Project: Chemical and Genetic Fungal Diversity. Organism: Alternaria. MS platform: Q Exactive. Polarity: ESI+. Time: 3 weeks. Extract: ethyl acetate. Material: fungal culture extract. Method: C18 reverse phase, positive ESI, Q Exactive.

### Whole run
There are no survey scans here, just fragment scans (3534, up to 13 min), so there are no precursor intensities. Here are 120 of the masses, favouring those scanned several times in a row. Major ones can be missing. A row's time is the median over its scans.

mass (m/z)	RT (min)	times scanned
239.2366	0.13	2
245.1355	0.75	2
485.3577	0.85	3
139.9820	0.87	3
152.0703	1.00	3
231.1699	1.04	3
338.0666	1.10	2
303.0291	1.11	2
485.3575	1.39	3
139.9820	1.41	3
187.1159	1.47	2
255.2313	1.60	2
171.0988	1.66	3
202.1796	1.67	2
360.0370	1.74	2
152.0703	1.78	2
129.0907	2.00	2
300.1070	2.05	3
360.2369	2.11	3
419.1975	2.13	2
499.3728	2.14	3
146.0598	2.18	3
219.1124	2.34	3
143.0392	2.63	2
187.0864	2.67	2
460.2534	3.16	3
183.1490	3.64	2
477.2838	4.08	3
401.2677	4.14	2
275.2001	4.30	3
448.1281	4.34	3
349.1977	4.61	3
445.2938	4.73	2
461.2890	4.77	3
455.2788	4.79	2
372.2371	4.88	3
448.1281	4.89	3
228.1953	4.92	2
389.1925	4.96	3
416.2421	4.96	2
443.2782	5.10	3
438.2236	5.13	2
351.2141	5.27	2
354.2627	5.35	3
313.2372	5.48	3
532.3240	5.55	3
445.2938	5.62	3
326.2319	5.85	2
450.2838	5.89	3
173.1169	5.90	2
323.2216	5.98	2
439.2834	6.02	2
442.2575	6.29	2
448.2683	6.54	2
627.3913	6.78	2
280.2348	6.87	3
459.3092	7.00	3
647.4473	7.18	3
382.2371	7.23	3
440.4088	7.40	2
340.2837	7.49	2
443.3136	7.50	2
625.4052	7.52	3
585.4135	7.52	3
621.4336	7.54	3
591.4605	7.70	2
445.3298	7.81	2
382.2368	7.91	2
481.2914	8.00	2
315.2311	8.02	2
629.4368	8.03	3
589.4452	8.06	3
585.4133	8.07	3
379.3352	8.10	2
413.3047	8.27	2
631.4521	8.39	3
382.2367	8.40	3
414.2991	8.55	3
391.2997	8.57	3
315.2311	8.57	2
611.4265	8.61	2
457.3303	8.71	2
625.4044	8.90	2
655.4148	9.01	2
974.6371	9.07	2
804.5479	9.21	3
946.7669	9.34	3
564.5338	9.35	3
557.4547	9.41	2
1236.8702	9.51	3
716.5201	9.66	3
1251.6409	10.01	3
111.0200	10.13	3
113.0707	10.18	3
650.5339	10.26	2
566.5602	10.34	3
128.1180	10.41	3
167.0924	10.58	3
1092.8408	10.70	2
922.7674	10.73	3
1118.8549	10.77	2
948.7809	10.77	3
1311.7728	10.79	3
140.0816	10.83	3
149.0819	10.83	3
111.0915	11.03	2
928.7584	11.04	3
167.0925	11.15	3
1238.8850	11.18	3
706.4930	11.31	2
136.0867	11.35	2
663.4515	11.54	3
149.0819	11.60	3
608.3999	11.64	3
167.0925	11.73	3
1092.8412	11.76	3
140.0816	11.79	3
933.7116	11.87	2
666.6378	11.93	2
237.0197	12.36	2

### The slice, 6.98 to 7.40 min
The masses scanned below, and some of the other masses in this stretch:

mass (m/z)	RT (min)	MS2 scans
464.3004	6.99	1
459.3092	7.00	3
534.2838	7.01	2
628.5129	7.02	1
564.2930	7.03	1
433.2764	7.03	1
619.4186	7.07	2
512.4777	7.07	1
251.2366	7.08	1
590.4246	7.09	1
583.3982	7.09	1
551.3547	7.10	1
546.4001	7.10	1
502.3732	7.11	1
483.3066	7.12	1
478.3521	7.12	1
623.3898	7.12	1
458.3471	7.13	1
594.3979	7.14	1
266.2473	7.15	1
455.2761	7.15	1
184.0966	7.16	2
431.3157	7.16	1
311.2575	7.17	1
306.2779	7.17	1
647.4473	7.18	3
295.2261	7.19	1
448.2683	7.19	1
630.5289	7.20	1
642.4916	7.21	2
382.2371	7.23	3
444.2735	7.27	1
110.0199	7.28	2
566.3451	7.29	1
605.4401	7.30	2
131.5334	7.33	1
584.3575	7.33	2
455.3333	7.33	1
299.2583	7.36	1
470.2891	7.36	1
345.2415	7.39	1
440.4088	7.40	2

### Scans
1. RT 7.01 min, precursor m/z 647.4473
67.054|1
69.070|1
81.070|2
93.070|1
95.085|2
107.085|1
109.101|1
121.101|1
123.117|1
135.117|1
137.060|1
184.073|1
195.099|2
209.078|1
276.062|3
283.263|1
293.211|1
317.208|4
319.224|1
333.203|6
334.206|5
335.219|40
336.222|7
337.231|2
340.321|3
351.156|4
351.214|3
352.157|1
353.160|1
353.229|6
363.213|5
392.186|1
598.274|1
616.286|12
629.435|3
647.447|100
Tentative composition C36H64NaO8+.
Peaks:
  647.447: precursor
  363.213: C19H32NaO5+
  353.229: C18H34NaO5+
  351.214: C18H32NaO5+
  335.219: C18H32NaO4+
  333.203: C18H30NaO4+
  317.208: C18H30NaO3+
  195.099: C9H16NaO3+
  95.085: C7H11+
  81.070: C6H9+

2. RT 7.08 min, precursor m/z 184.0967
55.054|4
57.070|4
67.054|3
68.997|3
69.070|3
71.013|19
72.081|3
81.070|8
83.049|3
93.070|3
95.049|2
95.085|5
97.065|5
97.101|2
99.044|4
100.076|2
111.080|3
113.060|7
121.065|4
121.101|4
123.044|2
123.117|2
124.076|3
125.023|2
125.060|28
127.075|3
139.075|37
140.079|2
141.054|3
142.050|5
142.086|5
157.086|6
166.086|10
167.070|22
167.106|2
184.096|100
C9H14NO3+; most likely C9H13NO3 as [M+H]+. No structure assigned. This scan alone may not settle the call.
Peaks:
  184.096: precursor
  167.070: C9H11O3+ (loss of NH3)
  166.086: C9H12NO2+ (loss of H2O)
  157.086: C8H13O3+ (loss of HCN)
  142.086: C7H12NO2+ (loss of C2H2O)
  142.050: C6H8NO3+ (loss of C3H6)
  141.054: C7H9O3+ (loss of C2H5N)
  139.075: C8H11O2+ (loss of CH3NO)
  127.075: C7H11O2+ (loss of C2H3NO)
  125.060: C7H9O2+ (loss of C2H5NO)
  125.023: C6H5O3+ (loss of C3H9N)
  124.076: C7H10NO+ (loss of C2H4O2)
  123.044: C7H7O2+ (loss of C2H7NO)
  121.065: C8H9O+ (loss of CH5NO2)
  113.060: C6H9O2+ (loss of C3H5NO)
  111.080: C7H11O+ (loss of C2H3NO2)
  100.076: C5H10NO+ (loss of C4H4O2)
  99.044: C5H7O2+ (loss of C4H7NO)
  97.101: C7H13+ (loss of C2HNO3)
  97.065: C6H9O+ (loss of C3H5NO2)
  95.085: C7H11+ (loss of C2H3NO3)
  95.049: C6H7O+ (loss of C3H7NO2)
  93.070: C7H9+ (loss of C2H5NO3)
  83.049: C5H7O+
  81.070: C6H9+
  72.081: C4H10N+
  71.013: C3H3O2+
  69.070: C5H9+
  68.997: C3HO2+
  67.054: C5H7+
  57.070: C4H9+
  55.054: C4H7+
Possible structures for C9H13NO3 [M+H]+ (probability):
  3-Aipta, CC(=O)C1=C(O)C(C(C)C)NC1=O 0.16
  none of these 0.84

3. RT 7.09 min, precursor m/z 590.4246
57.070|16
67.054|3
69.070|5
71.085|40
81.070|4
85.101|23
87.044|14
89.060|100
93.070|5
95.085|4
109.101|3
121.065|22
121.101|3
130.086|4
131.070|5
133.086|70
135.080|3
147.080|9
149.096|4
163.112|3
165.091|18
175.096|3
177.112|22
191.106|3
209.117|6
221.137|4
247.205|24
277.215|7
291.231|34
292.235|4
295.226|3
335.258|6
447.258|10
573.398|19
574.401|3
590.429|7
Tentatively CCCCCCCCCc1ccc(OCCOCCOCCOCCOCCOCCOCCOCCO)cc1 or a related isomer (C31H56O9, [M+NH4]+). Class: Phenol ethers.
Peaks:
  590.429: precursor
  573.398: C31H57O9+ (loss of NH3)
  447.258: C22H39O9+
  291.231: C19H31O2+
  277.215: C18H29O2+
  247.205: C17H27O+
  209.117: C12H17O3+
  165.091: C10H13O2+
  149.096: C10H13O+
  147.080: C10H11O+
  131.070: C6H11O3+
  121.065: C8H9O+
  95.085: C7H11+
  93.070: C7H9+
  87.044: C4H7O2+
  85.101: C6H13+
  71.085: C5H11+
  69.070: C5H9+
  57.070: C4H9+
Possible structures for C31H56O9 [M+NH4]+ (probability):
  CCCCCCCCCc1ccc(OCCOCCOCCOCCOCCOCCOCCOCCO)cc1 0.30
  CCCCCCC(C)(C)c1ccc(OCCOCCOCCOCCOCCOCCOCCOCCO)cc1 0.20
  none of these 0.50

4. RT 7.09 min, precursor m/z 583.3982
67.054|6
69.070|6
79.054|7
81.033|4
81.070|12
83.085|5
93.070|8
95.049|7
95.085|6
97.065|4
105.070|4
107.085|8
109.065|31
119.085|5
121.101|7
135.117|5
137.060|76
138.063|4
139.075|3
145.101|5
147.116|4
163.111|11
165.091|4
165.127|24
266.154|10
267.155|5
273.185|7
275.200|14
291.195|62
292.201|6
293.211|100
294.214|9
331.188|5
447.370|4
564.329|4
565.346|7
The ion is C36H55O6+.
Peaks:
  293.211: C18H29O3+
  291.195: C18H27O3+
  275.200: C18H27O2+
  273.185: C18H25O2+
  165.127: C11H17O+
  163.111: C11H15O+
  147.116: C11H15+
  145.101: C11H13+
  137.060: C8H9O2+
  135.117: C10H15+
  119.085: C9H11+
  109.065: C7H9O+
  107.085: C8H11+
  97.065: C6H9O+
  95.085: C7H11+
  95.049: C6H7O+
  93.070: C7H9+
  83.085: C6H11+
  81.070: C6H9+
  81.033: C5H5O+
  79.054: C6H7+
  69.070: C5H9+
  67.054: C5H7+

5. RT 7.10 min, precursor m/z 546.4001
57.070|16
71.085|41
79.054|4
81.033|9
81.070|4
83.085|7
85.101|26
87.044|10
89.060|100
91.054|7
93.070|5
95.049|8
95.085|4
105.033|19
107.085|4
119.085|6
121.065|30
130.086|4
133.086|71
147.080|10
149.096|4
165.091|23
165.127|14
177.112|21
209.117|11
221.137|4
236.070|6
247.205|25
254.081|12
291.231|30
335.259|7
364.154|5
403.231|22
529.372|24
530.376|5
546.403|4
Tentatively CCCCCCCCCc1ccc(OCCOCCOCCOCCOCCOCCOCCO)cc1 or a related isomer (C29H52O8, [M+NH4]+). Class: Benzene and substituted derivatives.
Peaks:
  546.403: precursor
  529.372: C29H53O8+ (loss of NH3)
  403.231: C20H35O8+
  291.231: C19H31O2+
  247.205: C17H27O+
  209.117: C12H17O3+
  165.127: C11H17O+
  165.091: C10H13O2+
  147.080: C10H11O+
  121.065: C8H9O+
  119.085: C9H11+
  107.085: C8H11+
  105.033: C7H5O+
  95.049: C6H7O+
  93.070: C7H9+
  91.054: C7H7+
  87.044: C4H7O2+
  85.101: C6H13+
  83.085: C6H11+
  81.070: C6H9+
  81.033: C5H5O+
  71.085: C5H11+
  57.070: C4H9+
Possible structures for C29H52O8 [M+NH4]+ (probability):
  CCCCCCCCCc1ccc(OCCOCCOCCOCCOCCOCCOCCO)cc1 0.21
  CCCCCCC(C)(C)c1ccc(OCCOCCOCCOCCOCCOCCOCCO)cc1 0.18
  none of these 0.61

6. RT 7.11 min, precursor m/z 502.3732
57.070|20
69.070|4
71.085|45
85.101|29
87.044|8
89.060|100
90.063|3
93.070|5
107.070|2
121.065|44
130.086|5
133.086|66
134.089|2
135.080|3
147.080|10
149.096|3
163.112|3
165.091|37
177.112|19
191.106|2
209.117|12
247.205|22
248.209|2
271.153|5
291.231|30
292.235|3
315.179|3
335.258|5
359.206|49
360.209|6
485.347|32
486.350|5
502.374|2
C27H52NO7+; most likely C27H48O7 as [M+NH4]+. No structure assigned. Class: Benzene and substituted derivatives.
Peaks:
  502.374: precursor
  485.347: C27H49O7+ (loss of NH3)
  359.206: C18H31O7+
  271.153: C14H23O5+
  247.205: C17H27O+
  209.117: C12H17O3+
  165.091: C10H13O2+
  147.080: C10H11O+
  121.065: C8H9O+
  93.070: C7H9+
  87.044: C4H7O2+
  85.101: C6H13+
  71.085: C5H11+
  69.070: C5H9+
  57.070: C4H9+
Possible structures for C27H48O7 [M+NH4]+ (probability):
  CCCCCCC(C)(C)c1ccc(OCCOCCOCCOCCOCCOCCO)cc1 0.21
  CCCCCCCCCc1ccc(OCCOCCOCCOCCOCCOCCO)cc1 0.14
  none of these 0.65

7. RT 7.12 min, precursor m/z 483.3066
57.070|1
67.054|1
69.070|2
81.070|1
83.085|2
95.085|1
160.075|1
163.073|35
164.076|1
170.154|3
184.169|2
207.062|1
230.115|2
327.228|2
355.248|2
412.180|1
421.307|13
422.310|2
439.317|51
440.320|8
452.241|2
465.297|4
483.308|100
C28H44NaO5+; most likely C28H44O5 as [M+Na]+. No structure assigned.
Peaks:
  483.308: precursor
  465.297: C28H42NaO4+ (loss of H2O)
  439.317: C27H44NaO3+ (loss of CO2)
  421.307: C27H42NaO2+ (loss of CH2O3)
  163.073: C8H12NaO2+
  69.070: C5H9+

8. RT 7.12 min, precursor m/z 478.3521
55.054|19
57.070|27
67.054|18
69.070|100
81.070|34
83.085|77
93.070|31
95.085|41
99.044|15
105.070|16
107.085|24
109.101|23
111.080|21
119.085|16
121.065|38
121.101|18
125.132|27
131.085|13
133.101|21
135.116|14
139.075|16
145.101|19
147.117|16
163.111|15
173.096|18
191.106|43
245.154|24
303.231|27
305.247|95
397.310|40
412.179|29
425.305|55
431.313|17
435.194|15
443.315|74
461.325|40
Appears at about the same time as scan 7, and the two masses fit one molecule, C28H44O5, as [M+Na]+ there and [M+NH4]+ here. So this ion is probably C28H48NO5+.
Peaks:
  461.325: C28H45O5+ (loss of NH3)
  443.315: C28H43O4+ (loss of H2O + NH3)
  431.313: C27H43O4+ (loss of CH5NO)
  425.305: C28H41O3+ (loss of 2 H2O + NH3)
  397.310: C27H41O2+
  305.247: C20H33O2+
  303.231: C20H31O2+
  245.154: C16H21O2+
  191.106: C12H15O2+
  173.096: C12H13O+
  163.111: C11H15O+
  147.117: C11H15+
  145.101: C11H13+
  139.075: C8H11O2+
  135.116: C10H15+
  133.101: C10H13+
  131.085: C10H11+
  125.132: C9H17+
  121.065: C8H9O+
  119.085: C9H11+
  111.080: C7H11O+
  109.101: C8H13+
  107.085: C8H11+
  105.070: C8H9+
  99.044: C5H7O2+
  95.085: C7H11+
  93.070: C7H9+
  83.085: C6H11+
  81.070: C6H9+
  69.070: C5H9+
  67.054: C5H7+
  57.070: C4H9+
  55.054: C4H7+

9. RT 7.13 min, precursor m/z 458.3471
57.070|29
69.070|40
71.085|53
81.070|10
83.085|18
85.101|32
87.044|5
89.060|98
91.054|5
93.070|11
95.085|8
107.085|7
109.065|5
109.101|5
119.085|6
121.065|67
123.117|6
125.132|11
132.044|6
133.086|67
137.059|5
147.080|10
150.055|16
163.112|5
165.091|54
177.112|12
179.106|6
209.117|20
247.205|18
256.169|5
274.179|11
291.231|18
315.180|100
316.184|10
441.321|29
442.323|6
C25H48NO6+; most likely C25H44O6 as [M+NH4]+. No structure assigned. Class: Benzene and substituted derivatives.
Peaks:
  441.321: C25H45O6+ (loss of NH3)
  315.180: C16H27O6+
  247.205: C17H27O+
  209.117: C12H17O3+
  179.106: C11H15O2+
  165.091: C10H13O2+
  163.112: C11H15O+
  150.055: C8H8NO2+
  147.080: C10H11O+
  137.059: C8H9O2+
  125.132: C9H17+
  123.117: C9H15+
  121.065: C8H9O+
  119.085: C9H11+
  109.101: C8H13+
  109.065: C7H9O+
  107.085: C8H11+
  95.085: C7H11+
  93.070: C7H9+
  91.054: C7H7+
  87.044: C4H7O2+
  85.101: C6H13+
  83.085: C6H11+
  81.070: C6H9+
  71.085: C5H11+
  69.070: C5H9+
  57.070: C4H9+
Possible structures for C25H44O6 [M+NH4]+ (probability):
  CCCCCCC(C)(C)c1ccc(OCCOCCOCCOCCOCCO)cc1 0.28
  CCCCCCCCCc1ccc(OCCOCCOCCOCCOCCO)cc1 0.14
  none of these 0.58

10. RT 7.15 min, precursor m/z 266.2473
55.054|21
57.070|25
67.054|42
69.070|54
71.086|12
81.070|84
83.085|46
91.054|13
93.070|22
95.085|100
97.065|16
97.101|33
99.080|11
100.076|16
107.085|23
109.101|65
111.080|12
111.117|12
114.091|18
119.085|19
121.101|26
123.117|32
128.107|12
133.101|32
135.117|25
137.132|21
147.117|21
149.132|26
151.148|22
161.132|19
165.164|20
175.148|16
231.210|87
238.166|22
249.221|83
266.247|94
The ion is C17H32NO+.
Peaks:
  266.247: precursor
  249.221: C17H29O+ (loss of NH3)
  231.210: C17H27+ (loss of H2O + NH3)
  165.164: C12H21+
  151.148: C11H19+
  149.132: C11H17+
  137.132: C10H17+
  135.117: C10H15+
  133.101: C10H13+
  128.107: C7H14NO+
  123.117: C9H15+
  119.085: C9H11+
  114.091: C6H12NO+
  111.117: C8H15+
  111.080: C7H11O+
  109.101: C8H13+
  107.085: C8H11+
  100.076: C5H10NO+
  99.080: C6H11O+
  97.101: C7H13+
  97.065: C6H9O+
  95.085: C7H11+
  93.070: C7H9+
  91.054: C7H7+
  83.085: C6H11+
  81.070: C6H9+
  71.086: C5H11+
  69.070: C5H9+
  67.054: C5H7+
  57.070: C4H9+
  55.054: C4H7+

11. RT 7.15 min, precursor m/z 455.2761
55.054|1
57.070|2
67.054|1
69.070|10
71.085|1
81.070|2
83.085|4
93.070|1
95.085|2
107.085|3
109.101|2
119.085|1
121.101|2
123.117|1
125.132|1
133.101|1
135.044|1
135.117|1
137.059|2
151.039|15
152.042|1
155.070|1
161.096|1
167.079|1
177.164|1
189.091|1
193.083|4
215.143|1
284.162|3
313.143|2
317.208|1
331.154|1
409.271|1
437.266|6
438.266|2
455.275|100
C26H40NaO5+; most likely C26H40O5 as [M+Na]+. No structure assigned.
Peaks:
  455.275: precursor
  437.266: C26H38NaO4+ (loss of H2O)
  409.271: C25H38NaO3+ (loss of CH2O2)
  317.208: C18H30NaO3+
  284.162: C15H24O5+•
  215.143: C15H19O+
  193.083: C9H14NaO3+
  189.091: C12H13O2+
  177.164: C13H21+
  161.096: C11H13O+
  155.070: C8H11O3+
  151.039: C8H7O3+
  137.059: C8H9O2+
  135.117: C10H15+
  135.044: C8H7O2+
  133.101: C10H13+
  125.132: C9H17+
  123.117: C9H15+
  119.085: C9H11+
  109.101: C8H13+
  107.085: C8H11+
  95.085: C7H11+
  93.070: C7H9+
  83.085: C6H11+
  81.070: C6H9+
  71.085: C5H11+
  69.070: C5H9+
  67.054: C5H7+
  57.070: C4H9+
  55.054: C4H7+

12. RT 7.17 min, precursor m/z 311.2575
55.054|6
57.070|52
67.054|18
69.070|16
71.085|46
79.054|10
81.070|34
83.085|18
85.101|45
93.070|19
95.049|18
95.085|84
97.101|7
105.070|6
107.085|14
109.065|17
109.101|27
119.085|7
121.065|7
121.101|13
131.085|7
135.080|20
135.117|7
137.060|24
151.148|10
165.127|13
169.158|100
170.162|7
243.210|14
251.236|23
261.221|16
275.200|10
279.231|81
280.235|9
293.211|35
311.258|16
Level 3: related to the [M+H-H2O]+ ion of 8-hydroxy-8-(3-octyloxiran-2-yl)octanoic acid, CCCCCCCCC1OC1C(O)CCCCCCC(=O)O, with +CH2 (+14.0157 Da). That gives C19H35O3+. The link is tentative.
Peaks:
  311.258: precursor
  279.231: C18H31O2+ (loss of CH4O)
  261.221: C18H29O+
  251.236: C17H31O+ (loss of C2H4O2)
  243.210: C18H27+
  169.158: C11H21O+
  151.148: C11H19+
  135.117: C10H15+
  131.085: C10H11+
  119.085: C9H11+
  109.101: C8H13+
  109.065: C7H9O+
  107.085: C8H11+
  105.070: C8H9+
  97.101: C7H13+
  95.085: C7H11+
  93.070: C7H9+
  85.101: C6H13+
  83.085: C6H11+
  81.070: C6H9+
  79.054: C6H7+
  71.085: C5H11+
  69.070: C5H9+
  67.054: C5H7+
  57.070: C4H9+
  55.054: C4H7+

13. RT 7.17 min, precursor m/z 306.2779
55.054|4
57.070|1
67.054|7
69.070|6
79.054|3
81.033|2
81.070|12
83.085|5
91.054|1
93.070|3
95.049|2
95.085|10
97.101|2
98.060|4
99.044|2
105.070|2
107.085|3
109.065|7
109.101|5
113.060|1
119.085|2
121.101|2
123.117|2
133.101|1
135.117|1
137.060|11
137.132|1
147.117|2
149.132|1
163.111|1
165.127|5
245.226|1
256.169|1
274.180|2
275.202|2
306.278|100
Tentative composition C20H36NO+. Possibly formed in the source.
Peaks:
  306.278: precursor
  245.226: C18H29+ (loss of C2H7NO)
  165.127: C11H17O+
  163.111: C11H15O+
  149.132: C11H17+
  147.117: C11H15+
  137.132: C10H17+
  135.117: C10H15+
  133.101: C10H13+
  123.117: C9H15+
  119.085: C9H11+
  109.101: C8H13+
  109.065: C7H9O+
  107.085: C8H11+
  105.070: C8H9+
  98.060: C5H8NO+
  97.101: C7H13+
  95.085: C7H11+
  95.049: C6H7O+
  93.070: C7H9+
  91.054: C7H7+
  83.085: C6H11+
  81.070: C6H9+
  81.033: C5H5O+
  79.054: C6H7+
  69.070: C5H9+
  67.054: C5H7+
  57.070: C4H9+
  55.054: C4H7+

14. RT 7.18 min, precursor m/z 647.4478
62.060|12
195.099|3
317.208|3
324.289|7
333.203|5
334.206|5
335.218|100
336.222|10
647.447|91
Tentative composition C36H64NaO8+.
Peaks:
  647.447: precursor
  335.218: C18H32NaO4+
  333.203: C18H30NaO4+

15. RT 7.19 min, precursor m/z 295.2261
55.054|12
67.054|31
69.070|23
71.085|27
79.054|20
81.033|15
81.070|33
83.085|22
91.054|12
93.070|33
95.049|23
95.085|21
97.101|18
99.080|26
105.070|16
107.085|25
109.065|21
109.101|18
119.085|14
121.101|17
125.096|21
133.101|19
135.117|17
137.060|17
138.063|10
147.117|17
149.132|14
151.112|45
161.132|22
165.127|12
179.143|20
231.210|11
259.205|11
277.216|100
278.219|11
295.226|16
Tentatively the lipid FA 18:3;O (C18H30O3, [M+H]+).
Peaks:
  295.226: precursor
  277.216: C18H29O2+ (loss of H2O)
  259.205: C18H27O+ (loss of 2 H2O)
  231.210: C17H27+ (loss of CH2O2 + H2O)
  179.143: C12H19O+
  165.127: C11H17O+
  161.132: C12H17+
  151.112: C10H15O+
  149.132: C11H17+
  147.117: C11H15+
  137.060: C8H9O2+
  135.117: C10H15+
  133.101: C10H13+
  125.096: C8H13O+
  119.085: C9H11+
  109.101: C8H13+
  109.065: C7H9O+
  107.085: C8H11+
  105.070: C8H9+
  99.080: C6H11O+
  97.101: C7H13+
  95.085: C7H11+
  95.049: C6H7O+
  93.070: C7H9+
  91.054: C7H7+
  83.085: C6H11+
  81.070: C6H9+
  81.033: C5H5O+
  79.054: C6H7+
  71.085: C5H11+
  69.070: C5H9+
  67.054: C5H7+
  55.054: C4H7+

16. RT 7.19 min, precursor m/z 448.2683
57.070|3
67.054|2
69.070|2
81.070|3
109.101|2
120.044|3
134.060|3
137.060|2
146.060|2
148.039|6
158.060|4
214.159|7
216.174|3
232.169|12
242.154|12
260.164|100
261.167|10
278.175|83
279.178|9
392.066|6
Formula candidates: C25H38NO6+, score 0.63. If C25H38NO6+: fragments: 278.175 C16H24NO3+, 260.164 C16H22NO2+, 242.154 C16H20NO+, 232.169 C15H22NO+, 214.159 C15H20N+, 148.039 C8H6NO2+.

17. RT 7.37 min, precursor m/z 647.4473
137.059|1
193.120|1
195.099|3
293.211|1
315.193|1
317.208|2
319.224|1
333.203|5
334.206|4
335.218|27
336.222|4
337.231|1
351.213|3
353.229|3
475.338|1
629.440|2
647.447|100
Tentative composition C36H64NaO8+.
Peaks:
  647.447: precursor
  353.229: C18H34NaO5+
  351.213: C18H32NaO5+
  335.218: C18H32NaO4+
  333.203: C18H30NaO4+
  317.208: C18H30NaO3+
  293.211: C18H29O3+
  195.099: C9H16NaO3+

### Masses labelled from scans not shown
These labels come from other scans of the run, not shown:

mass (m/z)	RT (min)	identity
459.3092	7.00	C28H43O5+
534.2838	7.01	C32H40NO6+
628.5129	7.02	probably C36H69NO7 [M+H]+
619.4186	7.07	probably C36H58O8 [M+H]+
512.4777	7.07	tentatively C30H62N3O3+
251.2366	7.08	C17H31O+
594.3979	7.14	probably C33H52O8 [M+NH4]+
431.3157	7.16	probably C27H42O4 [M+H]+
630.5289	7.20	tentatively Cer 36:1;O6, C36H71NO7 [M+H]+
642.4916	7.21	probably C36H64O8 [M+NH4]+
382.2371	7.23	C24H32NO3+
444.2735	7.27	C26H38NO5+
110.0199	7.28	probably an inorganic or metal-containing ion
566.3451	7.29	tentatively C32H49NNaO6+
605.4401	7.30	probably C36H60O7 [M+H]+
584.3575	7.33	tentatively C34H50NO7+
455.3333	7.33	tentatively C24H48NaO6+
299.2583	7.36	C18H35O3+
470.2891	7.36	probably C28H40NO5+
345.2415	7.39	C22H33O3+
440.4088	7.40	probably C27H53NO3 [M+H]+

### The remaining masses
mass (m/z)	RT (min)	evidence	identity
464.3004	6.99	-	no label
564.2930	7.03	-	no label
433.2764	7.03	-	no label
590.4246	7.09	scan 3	tentatively CCCCCCCCCc1ccc(OCCOCCOCCOCCOCCOCCOCCOCCO)cc1 or an isomer, C31H56O9 [M+NH4]+, usually a lab contaminant
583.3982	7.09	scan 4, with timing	probably [M+H-2H2O]+ of the molecule that gives 619.4186 (C36H58O8)
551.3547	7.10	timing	probably [M+Na]+ of the molecule that gives 546.4001 (tentatively CCCCCCCCCc1ccc(OCCOCCOCCOCCOCCOCCOCCO)cc1 or an isomer), usually a lab contaminant
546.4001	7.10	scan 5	tentatively CCCCCCCCCc1ccc(OCCOCCOCCOCCOCCOCCOCCO)cc1 or an isomer, C29H52O8 [M+NH4]+, usually a lab contaminant
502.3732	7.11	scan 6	probably C27H48O7 [M+NH4]+
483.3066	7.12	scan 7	probably C28H44O5 [M+Na]+
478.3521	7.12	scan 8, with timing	probably [M+NH4]+ of the molecule that gives 483.3066 (C28H44O5)
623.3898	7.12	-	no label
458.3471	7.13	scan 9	probably C25H44O6 [M+NH4]+
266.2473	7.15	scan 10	C17H32NO+
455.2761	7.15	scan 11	probably C26H40O5 [M+Na]+
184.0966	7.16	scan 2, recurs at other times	probably C9H13NO3 [M+H]+ (perhaps background, or a peak's tail)
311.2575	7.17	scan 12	C19H35O3+
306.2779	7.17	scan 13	tentatively C20H36NO+
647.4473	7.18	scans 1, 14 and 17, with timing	probably [M+Na]+ of the molecule that gives 642.4916 (C36H64O8)
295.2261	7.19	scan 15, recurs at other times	tentatively FA 18:3;O, C18H30O3 [M+H]+ (perhaps background, or a peak's tail)
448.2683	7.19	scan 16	no label
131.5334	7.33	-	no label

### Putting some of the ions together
- At 7.07 min, 2 masses probably come from one molecule, C36H58O8: 619.4186 [M+H]+ and 583.3982 [M+H-2H2O]+.
- At 7.10 min, 2 masses probably come from one molecule, tentatively CCCCCCCCCc1ccc(OCCOCCOCCOCCOCCOCCOCCO)cc1 or an isomer (C29H52O8), usually a lab contaminant: 546.4001 [M+NH4]+ and 551.3547 [M+Na]+.
- At 7.12 min, 2 masses probably come from one molecule, C28H44O5: 483.3066 [M+Na]+ and 478.3521 [M+NH4]+.
- At 7.21 min, 2 masses probably come from one molecule, C36H64O8: 642.4916 [M+NH4]+ and 647.4473 [M+Na]+.